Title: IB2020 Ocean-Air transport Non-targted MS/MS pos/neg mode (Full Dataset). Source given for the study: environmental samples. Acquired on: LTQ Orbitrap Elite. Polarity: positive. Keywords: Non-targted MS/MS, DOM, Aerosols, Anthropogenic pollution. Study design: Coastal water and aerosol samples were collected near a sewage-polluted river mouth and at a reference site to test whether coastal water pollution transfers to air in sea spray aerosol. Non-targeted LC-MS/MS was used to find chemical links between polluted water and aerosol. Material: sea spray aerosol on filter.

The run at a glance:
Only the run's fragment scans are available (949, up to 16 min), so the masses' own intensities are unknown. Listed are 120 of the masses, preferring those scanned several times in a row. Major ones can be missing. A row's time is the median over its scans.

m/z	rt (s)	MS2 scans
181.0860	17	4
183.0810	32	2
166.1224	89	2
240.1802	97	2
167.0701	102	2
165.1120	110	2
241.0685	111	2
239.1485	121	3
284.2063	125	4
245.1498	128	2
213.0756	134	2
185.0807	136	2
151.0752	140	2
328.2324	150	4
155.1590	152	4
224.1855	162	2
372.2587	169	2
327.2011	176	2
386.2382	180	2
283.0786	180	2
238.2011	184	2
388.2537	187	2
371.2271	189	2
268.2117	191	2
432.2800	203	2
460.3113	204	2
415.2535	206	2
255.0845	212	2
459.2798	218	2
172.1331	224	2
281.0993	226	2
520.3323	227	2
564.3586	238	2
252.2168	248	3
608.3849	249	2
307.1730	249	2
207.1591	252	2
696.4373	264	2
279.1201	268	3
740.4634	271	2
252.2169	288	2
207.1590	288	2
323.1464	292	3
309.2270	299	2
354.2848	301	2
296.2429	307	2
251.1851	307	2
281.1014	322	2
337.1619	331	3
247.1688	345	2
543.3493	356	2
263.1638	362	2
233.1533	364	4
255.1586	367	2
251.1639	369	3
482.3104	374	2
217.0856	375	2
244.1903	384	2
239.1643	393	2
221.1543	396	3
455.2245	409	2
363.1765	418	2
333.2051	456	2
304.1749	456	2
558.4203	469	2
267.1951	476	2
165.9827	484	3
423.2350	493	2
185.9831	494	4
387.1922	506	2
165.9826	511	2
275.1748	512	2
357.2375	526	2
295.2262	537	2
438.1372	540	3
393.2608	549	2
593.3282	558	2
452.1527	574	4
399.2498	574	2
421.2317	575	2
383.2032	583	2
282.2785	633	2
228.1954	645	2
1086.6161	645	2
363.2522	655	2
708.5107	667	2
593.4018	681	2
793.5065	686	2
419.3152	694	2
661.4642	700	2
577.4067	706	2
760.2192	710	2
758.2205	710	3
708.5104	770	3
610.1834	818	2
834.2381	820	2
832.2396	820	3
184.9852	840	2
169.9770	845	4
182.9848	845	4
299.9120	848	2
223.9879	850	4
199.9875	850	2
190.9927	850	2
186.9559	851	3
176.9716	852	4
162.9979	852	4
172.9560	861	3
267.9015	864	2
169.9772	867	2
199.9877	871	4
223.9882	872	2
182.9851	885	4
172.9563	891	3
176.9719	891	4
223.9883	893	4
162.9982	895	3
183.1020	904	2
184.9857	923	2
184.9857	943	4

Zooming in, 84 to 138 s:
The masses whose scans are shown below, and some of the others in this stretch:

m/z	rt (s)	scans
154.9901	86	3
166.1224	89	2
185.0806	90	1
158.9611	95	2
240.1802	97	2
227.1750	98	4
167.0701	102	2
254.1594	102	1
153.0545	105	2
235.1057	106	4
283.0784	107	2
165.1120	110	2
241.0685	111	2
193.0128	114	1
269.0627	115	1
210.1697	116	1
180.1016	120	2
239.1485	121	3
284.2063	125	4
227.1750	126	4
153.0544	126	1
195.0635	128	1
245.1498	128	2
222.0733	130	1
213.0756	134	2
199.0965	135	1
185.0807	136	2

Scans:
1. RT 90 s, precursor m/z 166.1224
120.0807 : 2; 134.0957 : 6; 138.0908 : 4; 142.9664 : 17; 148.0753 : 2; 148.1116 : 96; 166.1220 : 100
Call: Ion formula C10H16NO+; adduct and structure open. (p = 1.00).
Annotated peaks:
  m/z 134.0957 C9H12N+ loss of CH4O
  m/z 138.0908 C8H12NO+ loss of C2H4
  m/z 148.1116 C10H14N+ loss of H2O
  m/z 166.1220 C10H16NO+ precursor

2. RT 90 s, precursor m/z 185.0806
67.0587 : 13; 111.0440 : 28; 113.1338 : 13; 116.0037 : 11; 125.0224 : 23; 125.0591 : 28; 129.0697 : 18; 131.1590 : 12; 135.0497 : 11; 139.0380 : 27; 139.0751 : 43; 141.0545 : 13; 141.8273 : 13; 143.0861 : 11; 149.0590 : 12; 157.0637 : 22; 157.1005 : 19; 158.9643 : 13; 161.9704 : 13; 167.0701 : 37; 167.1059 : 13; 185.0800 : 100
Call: Likely formula C9H12O4 ([M+H]+, ion C9H13O4+). (p = 0.81).
Annotated peaks:
  m/z 111.0440 C6H7O2+ loss of C3H6O2
  m/z 125.0224 C6H5O3+ loss of C3H8O
  m/z 125.0591 C7H9O2+ loss of C2H4O2
  m/z 139.0380 C7H7O3+ loss of C2H6O
  m/z 139.0751 C8H11O2+ loss of CH2O2
  m/z 141.0545 C7H9O3+ loss of C2H4O
  m/z 149.0590 C9H9O2+ loss of 2 H2O
  m/z 167.0701 C9H11O3+ loss of H2O
  m/z 185.0800 C9H13O4+ precursor

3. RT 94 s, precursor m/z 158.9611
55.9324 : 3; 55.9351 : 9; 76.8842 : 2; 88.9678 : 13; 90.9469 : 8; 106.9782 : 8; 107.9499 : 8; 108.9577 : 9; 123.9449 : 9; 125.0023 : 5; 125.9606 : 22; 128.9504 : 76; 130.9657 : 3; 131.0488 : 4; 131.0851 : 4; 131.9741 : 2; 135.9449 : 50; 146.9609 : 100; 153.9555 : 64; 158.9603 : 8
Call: Likely inorganic or metal-containing ion. (p = 0.80)

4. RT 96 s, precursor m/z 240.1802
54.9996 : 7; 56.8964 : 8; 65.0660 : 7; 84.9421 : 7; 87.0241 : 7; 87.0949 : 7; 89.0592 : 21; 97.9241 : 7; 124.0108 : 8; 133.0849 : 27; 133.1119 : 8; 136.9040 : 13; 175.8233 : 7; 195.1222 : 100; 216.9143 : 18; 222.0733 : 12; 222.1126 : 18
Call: Likely formula C10H22O5 ([M+NH4]+, ion C10H26NO5+). A better scan would help confirm this. (p = 0.88).
Annotated peaks:
  m/z 89.0592 C4H9O2+
  m/z 195.1222 C8H19O5+ loss of C2H7N
Possible structures for C10H22O5 [M+NH4]+ (probability):
  3,6,9,12-Tetraoxatetradecan-1-ol, CCOCCOCCOCCOCCO, p=0.39
  other, p=0.61

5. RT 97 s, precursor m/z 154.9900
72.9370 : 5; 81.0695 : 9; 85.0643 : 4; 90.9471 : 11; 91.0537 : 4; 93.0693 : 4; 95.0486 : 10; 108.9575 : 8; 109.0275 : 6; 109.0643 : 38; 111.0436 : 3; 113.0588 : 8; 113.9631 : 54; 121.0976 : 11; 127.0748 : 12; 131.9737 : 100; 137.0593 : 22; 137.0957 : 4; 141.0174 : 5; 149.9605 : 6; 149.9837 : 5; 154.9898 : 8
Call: Probably not a sample metabolite as such: iron adduct ion, FeC4H7N2O+. (p = 0.91)

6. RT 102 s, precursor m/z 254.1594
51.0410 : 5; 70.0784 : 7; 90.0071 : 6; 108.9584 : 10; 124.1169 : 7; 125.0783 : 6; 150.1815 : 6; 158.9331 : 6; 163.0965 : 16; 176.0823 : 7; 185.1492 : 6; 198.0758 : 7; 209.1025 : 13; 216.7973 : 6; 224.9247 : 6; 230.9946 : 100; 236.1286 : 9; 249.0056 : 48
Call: Ion formula C10H24NO6+; adduct and structure open. A better scan would help confirm this.

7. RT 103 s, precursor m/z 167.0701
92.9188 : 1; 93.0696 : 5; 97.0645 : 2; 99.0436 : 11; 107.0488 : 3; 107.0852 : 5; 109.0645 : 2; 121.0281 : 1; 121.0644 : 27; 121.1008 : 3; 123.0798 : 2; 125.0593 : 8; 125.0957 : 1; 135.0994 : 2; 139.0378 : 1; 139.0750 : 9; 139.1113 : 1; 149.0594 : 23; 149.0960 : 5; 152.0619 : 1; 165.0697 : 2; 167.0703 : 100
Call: Ion formula C9H11O3+; adduct and structure open. (p = 1.00).
Annotated peaks:
  m/z 93.0696 C7H9+ loss of C2H2O3
  m/z 97.0645 C6H9O+ loss of C3H2O2
  m/z 99.0436 C5H7O2+ loss of C4H4O
  m/z 107.0488 C7H7O+ loss of C2H4O2
  m/z 109.0645 C7H9O+ loss of C2H2O2
  m/z 121.0281 C7H5O2+ loss of C2H6O
  m/z 121.0644 C8H9O+ loss of CH2O2
  m/z 123.0798 C8H11O+ loss of CO2
  m/z 125.0593 C7H9O2+ loss of C2H2O
  m/z 139.0378 C7H7O3+ loss of C2H4
  m/z 139.0750 C8H11O2+ loss of CO
  m/z 149.0594 C9H9O2+ loss of H2O
  m/z 167.0703 C9H11O3+ precursor

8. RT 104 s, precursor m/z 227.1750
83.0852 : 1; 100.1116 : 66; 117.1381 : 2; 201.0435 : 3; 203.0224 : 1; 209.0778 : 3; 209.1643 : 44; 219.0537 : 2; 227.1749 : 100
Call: [M+H]+ of C12H22N2O2; best candidate, uncertain: 1,8-diazacyclotetradecane-2,7-dione, O=C1CCCCC(=O)NCCCCCCN1. (p = 0.63).
Annotated peaks:
  m/z 100.1116 C6H14N+
  m/z 209.1643 C12H21N2O+ loss of H2O
  m/z 227.1749 C12H23N2O2+ precursor
Possible structures for C12H22N2O2 [M+H]+ (probability):
  1,8-diazacyclotetradecane-2,7-dione, O=C1CCCCC(=O)NCCCCCCN1, p=0.63
  other, p=0.37

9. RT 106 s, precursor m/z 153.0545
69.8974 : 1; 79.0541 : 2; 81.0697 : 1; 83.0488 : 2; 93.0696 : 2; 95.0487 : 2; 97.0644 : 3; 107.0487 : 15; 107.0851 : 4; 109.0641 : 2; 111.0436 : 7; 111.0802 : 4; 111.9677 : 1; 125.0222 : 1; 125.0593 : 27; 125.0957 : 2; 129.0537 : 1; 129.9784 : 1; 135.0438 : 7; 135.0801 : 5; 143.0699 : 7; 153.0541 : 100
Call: Ion formula C8H9O3+; adduct and structure open. (p = 1.00).
Annotated peaks:
  m/z 79.0541 C6H7+ loss of C2H2O3
  m/z 81.0697 C6H9+ loss of C2O3
  m/z 83.0488 C5H7O+ loss of C3H2O2
  m/z 95.0487 C6H7O+ loss of C2H2O2
  m/z 97.0644 C6H9O+ loss of C2O2
  m/z 107.0487 C7H7O+ loss of CH2O2
  m/z 109.0641 C7H9O+ loss of CO2
  m/z 111.0436 C6H7O2+ loss of C2H2O
  m/z 125.0222 C6H5O3+ loss of C2H4
  m/z 125.0593 C7H9O2+ loss of CO
  m/z 135.0438 C8H7O2+ loss of H2O
  m/z 153.0541 C8H9O3+ precursor

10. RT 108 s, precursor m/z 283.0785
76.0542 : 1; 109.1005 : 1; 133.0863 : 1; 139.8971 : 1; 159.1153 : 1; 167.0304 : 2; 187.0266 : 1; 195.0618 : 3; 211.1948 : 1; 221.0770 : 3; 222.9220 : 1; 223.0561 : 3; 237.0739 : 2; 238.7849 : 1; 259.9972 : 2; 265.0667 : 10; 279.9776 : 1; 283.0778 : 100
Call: Ion formula C11H16NaO7+; adduct and structure open. (p = 0.93).
Annotated peaks:
  m/z 109.1005 C8H13+
  m/z 133.0863 C6H13O3+
  m/z 167.0304 C6H8NaO4+
  m/z 195.0618 C8H12NaO4+ loss of C3H4O3
  m/z 221.0770 C10H14NaO4+ loss of CH2O3
  m/z 223.0561 C9H12NaO5+ loss of C2H4O2
  m/z 265.0667 C11H14NaO6+ loss of H2O
  m/z 283.0778 C11H16NaO7+ precursor

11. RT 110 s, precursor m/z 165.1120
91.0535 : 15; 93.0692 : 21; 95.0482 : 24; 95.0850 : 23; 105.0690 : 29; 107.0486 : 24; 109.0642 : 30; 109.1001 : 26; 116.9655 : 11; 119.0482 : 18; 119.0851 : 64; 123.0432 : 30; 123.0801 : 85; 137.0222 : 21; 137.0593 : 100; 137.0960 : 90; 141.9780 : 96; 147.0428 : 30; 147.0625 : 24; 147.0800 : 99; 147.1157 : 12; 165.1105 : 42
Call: Ion formula C7H17O4+; adduct and structure open. A better scan would help confirm this.

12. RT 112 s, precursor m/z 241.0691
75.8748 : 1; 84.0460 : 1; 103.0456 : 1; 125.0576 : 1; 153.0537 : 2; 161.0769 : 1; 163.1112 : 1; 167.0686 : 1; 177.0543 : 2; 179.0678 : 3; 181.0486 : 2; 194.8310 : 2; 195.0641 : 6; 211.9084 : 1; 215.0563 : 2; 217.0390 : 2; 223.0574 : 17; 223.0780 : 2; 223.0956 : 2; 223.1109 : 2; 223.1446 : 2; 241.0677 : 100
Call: Likely formula C9H14O6 ([M+Na]+, ion C9H14NaO6+). (p = 0.89).
Annotated peaks:
  m/z 125.0576 C5H10NaO2+
  m/z 153.0537 C8H9O3+
  m/z 179.0678 C8H12NaO3+ loss of CH2O3
  m/z 181.0486 C9H9O4+
  m/z 223.0574 C9H12NaO5+ loss of H2O
  m/z 241.0677 C9H14NaO6+ precursor

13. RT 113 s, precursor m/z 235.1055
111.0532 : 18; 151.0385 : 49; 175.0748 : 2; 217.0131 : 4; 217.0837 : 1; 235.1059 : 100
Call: Likely formula C10H16N2O3 ([M+Na]+, ion C10H16N2NaO3+). This ion alone may not settle the call. (p = 0.71).
Annotated peaks:
  m/z 111.0532 C3H8N2NaO+
  m/z 151.0385 C8H7O3+
  m/z 235.1059 C10H16N2NaO3+ precursor

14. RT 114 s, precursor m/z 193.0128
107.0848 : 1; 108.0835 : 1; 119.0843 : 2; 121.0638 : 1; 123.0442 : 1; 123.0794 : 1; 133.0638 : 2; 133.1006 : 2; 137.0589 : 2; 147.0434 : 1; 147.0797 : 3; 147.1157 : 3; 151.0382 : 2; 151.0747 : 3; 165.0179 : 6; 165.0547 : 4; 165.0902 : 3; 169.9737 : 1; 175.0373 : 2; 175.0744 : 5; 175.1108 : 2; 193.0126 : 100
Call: Ion formula probably C9H5O5+. A better scan would help confirm this.

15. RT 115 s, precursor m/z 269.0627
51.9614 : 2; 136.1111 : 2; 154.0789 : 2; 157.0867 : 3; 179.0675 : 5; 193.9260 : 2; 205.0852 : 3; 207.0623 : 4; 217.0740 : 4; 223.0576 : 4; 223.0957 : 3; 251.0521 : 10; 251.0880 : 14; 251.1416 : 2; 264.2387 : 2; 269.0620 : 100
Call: Ion formula probably C10H14NaO7+.

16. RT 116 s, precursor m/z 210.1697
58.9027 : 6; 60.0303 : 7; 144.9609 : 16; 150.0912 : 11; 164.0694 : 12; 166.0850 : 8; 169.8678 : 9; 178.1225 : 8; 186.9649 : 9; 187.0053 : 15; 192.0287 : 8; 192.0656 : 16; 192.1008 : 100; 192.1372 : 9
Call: Ion formula probably C9H24NO4+. This ion alone may not settle the call.

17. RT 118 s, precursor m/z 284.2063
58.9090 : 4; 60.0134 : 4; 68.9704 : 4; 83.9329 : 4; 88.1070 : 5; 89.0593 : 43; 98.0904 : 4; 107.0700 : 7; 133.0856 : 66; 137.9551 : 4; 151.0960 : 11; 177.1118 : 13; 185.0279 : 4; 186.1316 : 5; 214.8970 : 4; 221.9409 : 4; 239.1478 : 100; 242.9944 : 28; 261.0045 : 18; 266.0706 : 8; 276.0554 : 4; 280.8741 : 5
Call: Likely formula C12H26O6 ([M+NH4]+, ion C12H30NO6+). (p = 0.86).
Annotated peaks:
  m/z 89.0593 C4H9O2+
  m/z 107.0700 C4H11O3+
  m/z 133.0856 C6H13O3+
  m/z 151.0960 C6H15O4+
  m/z 239.1478 C10H23O6+ loss of C2H7N
Possible structures for C12H26O6 [M+NH4]+ (probability):
  3,6,9,12,15-Pentaoxaheptadecan-1-ol, CCOCCOCCOCCOCCOCCO, p=0.41
  other, p=0.59

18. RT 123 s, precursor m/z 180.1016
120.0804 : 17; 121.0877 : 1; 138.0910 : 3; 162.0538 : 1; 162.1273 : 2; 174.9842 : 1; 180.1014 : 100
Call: Ion formula C10H14NO2+; adduct and structure open. (p = 1.00).
Annotated peaks:
  m/z 120.0804 C8H10N+ loss of C2H4O2
  m/z 138.0910 C8H12NO+ loss of C2H2O
  m/z 180.1014 C10H14NO2+ precursor

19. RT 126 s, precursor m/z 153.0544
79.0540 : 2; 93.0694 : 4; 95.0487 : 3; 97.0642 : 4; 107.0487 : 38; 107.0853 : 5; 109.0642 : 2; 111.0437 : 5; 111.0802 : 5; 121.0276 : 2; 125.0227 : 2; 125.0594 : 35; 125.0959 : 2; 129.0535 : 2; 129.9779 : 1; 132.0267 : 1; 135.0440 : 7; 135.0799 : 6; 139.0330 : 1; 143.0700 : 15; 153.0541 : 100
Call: Ion formula C8H9O3+; adduct and structure open. (p = 1.00).
Annotated peaks:
  m/z 79.0540 C6H7+ loss of C2H2O3
  m/z 95.0487 C6H7O+ loss of C2H2O2
  m/z 97.0642 C6H9O+ loss of C2O2
  m/z 107.0487 C7H7O+ loss of CH2O2
  m/z 109.0642 C7H9O+ loss of CO2
  m/z 111.0437 C6H7O2+ loss of C2H2O
  m/z 121.0276 C7H5O2+ loss of CH4O
  m/z 125.0227 C6H5O3+ loss of C2H4
  m/z 125.0594 C7H9O2+ loss of CO
  m/z 135.0440 C8H7O2+ loss of H2O
  m/z 153.0541 C8H9O3+ precursor

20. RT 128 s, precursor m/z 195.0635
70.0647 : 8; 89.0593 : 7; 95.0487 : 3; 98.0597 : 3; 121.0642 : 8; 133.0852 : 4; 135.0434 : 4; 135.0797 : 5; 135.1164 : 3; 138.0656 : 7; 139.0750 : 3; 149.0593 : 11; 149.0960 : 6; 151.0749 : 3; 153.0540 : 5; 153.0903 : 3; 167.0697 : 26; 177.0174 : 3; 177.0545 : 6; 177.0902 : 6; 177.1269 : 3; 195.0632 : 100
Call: Mass differences fit C2H4O2 to 135.0434, C2H2O3 to 121.0642. Small ions: 153.0540 C8H9O3+, 138.0656 C6H8N3O+, 121.0642 C8H9O+, 95.0487 C6H7O+, 89.0593 C4H9O2+. Possible markers: 89.0593 (polyethylene glycol unit). Formula: undetermined. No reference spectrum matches.

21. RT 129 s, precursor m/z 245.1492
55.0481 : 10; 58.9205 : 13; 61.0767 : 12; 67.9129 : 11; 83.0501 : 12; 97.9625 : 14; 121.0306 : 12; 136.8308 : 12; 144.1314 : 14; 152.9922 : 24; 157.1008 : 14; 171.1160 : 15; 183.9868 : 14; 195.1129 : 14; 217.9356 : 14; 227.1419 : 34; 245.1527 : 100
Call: Ion formula C11H21N2O4+; adduct and structure open. A better scan would help confirm this.

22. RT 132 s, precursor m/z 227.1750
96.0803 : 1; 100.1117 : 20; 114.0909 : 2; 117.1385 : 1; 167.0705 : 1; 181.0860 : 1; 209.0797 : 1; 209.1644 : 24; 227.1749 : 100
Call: [M+H]+ of C12H22N2O2; best candidate, uncertain: 1,8-diazacyclotetradecane-2,7-dione, O=C1CCCCC(=O)NCCCCCCN1. (p = 0.62).
Annotated peaks:
  m/z 96.0803 C6H10N+
  m/z 100.1117 C6H14N+
  m/z 114.0909 C6H12NO+
  m/z 209.1644 C12H21N2O+ loss of H2O
  m/z 227.1749 C12H23N2O2+ precursor
Possible structures for C12H22N2O2 [M+H]+ (probability):
  1,8-diazacyclotetradecane-2,7-dione, O=C1CCCCC(=O)NCCCCCCN1, p=0.62
  other, p=0.38

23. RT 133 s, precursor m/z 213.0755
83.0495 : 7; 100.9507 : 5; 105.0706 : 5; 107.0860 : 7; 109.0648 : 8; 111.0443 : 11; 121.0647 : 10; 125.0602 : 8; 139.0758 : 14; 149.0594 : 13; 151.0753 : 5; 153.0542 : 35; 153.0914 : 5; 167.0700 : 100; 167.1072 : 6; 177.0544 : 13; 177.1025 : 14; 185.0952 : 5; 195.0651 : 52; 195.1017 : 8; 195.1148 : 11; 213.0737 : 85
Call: Likely formula C10H12O5 ([M+H]+, ion C10H13O5+). (p = 0.82).
Annotated peaks:
  m/z 83.0495 C5H7O+
  m/z 107.0860 C8H11+
  m/z 109.0648 C7H9O+
  m/z 111.0443 C6H7O2+
  m/z 121.0647 C8H9O+ loss of C2H4O4
  m/z 125.0602 C7H9O2+ loss of C3H4O3
  m/z 139.0758 C8H11O2+ loss of C2H2O3
  m/z 149.0594 C9H9O2+ loss of CH2O2 + H2O
  m/z 151.0753 C9H11O2+ loss of CH2O3
  m/z 153.0542 C8H9O3+ loss of C2H4O2
  m/z 167.0700 C9H11O3+ loss of CH2O2
  m/z 177.0544 C10H9O3+ loss of 2 H2O
  m/z 195.0651 C10H11O4+ loss of H2O
  m/z 213.0737 C10H13O5+ precursor

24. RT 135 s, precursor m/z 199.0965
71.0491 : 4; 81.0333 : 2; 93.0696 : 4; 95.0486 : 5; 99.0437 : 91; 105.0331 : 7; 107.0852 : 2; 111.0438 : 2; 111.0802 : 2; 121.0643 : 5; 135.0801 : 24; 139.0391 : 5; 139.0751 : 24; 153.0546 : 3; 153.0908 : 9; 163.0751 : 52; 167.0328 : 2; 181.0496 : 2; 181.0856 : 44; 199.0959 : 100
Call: Likely formula C10H14O4 ([M+H]+, ion C10H15O4+). (p = 0.86).
Annotated peaks:
  m/z 71.0491 C4H7O+
  m/z 95.0486 C6H7O+
  m/z 99.0437 C5H7O2+
  m/z 105.0331 C7H5O+
  m/z 121.0643 C8H9O+ loss of C2H6O3
  m/z 135.0801 C9H11O+ loss of CH2O2 + H2O
  m/z 139.0391 C7H7O3+ loss of C3H8O
  m/z 139.0751 C8H11O2+ loss of C2H4O2
  m/z 153.0908 C9H13O2+ loss of CH2O2
  m/z 163.0751 C10H11O2+ loss of 2 H2O
  m/z 181.0856 C10H13O3+ loss of H2O
  m/z 199.0959 C10H15O4+ precursor
Possible structures for C10H14O4 [M+H]+ (probability):
  1-(2-methyl-5-oxooxolan-2-yl)pentane-1,4-dione, CC(=O)CCC(=O)C1(C)CCC(=O)O1, p=0.20
  other, p=0.80

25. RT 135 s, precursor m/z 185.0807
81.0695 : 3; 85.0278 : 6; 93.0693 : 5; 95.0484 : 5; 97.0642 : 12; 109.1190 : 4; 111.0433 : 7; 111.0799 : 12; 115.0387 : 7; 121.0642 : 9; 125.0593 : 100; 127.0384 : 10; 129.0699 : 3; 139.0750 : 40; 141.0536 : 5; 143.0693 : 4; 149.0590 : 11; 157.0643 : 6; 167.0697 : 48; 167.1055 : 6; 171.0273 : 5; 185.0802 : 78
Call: Likely formula C9H12O4 ([M+H]+, ion C9H13O4+). (p = 0.80).
Annotated peaks:
  m/z 85.0278 C4H5O2+
  m/z 93.0693 C7H9+ loss of C2H4O4
  m/z 95.0484 C6H7O+ loss of C3H6O3
  m/z 97.0642 C6H9O+ loss of C3H4O3
  m/z 111.0433 C6H7O2+ loss of C3H6O2
  m/z 111.0799 C7H11O+ loss of C2H2O3
  m/z 115.0387 C5H7O3+ loss of C4H6O
  m/z 121.0642 C8H9O+ loss of CH2O2 + H2O
  m/z 125.0593 C7H9O2+ loss of C2H4O2
  m/z 127.0384 C6H7O3+ loss of C3H6O
  m/z 139.0750 C8H11O2+ loss of CH2O2
  m/z 141.0536 C7H9O3+ loss of C2H4O
  m/z 149.0590 C9H9O2+ loss of 2 H2O
  m/z 167.0697 C9H11O3+ loss of H2O
  m/z 185.0802 C9H13O4+ precursor

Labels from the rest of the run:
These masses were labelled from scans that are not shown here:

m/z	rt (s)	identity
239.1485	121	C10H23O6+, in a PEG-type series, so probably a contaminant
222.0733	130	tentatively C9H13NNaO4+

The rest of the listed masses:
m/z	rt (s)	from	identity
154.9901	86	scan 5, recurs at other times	probably an iron adduct ion (perhaps background, or a peak's tail)
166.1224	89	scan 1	C10H16NO+
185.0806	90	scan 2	probably C9H12O4 [M+H]+
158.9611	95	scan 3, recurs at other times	probably an inorganic or metal-containing ion (perhaps background, or a peak's tail)
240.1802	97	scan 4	probably C10H22O5 [M+NH4]+, in a PEG-type series, so probably a contaminant
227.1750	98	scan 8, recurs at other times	tentatively 1,8-diazacyclotetradecane-2,7-dione, C12H22N2O2 [M+H]+, usually a lab contaminant (perhaps background, or a peak's tail)
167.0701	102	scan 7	C9H11O3+
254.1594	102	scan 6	probably C10H24NO6+
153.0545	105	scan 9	C8H9O3+
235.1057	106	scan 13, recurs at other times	probably C10H16N2O3 [M+Na]+ (perhaps background, or a peak's tail)
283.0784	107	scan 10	C11H16NaO7+
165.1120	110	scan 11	probably C7H17O4+
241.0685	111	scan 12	probably C9H14O6 [M+Na]+
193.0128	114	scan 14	tentatively C9H5O5+
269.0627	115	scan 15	tentatively C10H14NaO7+
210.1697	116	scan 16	tentatively C9H24NO4+
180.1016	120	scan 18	C10H14NO2+
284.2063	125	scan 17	probably C12H26O6 [M+NH4]+, in a PEG-type series, so probably a contaminant
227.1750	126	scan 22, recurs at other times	tentatively 1,8-diazacyclotetradecane-2,7-dione, C12H22N2O2 [M+H]+, usually a lab contaminant (perhaps background, or a peak's tail)
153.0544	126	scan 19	C8H9O3+
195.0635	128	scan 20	no label
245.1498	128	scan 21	probably C11H21N2O4+
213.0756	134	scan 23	probably C10H12O5 [M+H]+
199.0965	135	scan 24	probably C10H14O4 [M+H]+
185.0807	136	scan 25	probably C9H12O4 [M+H]+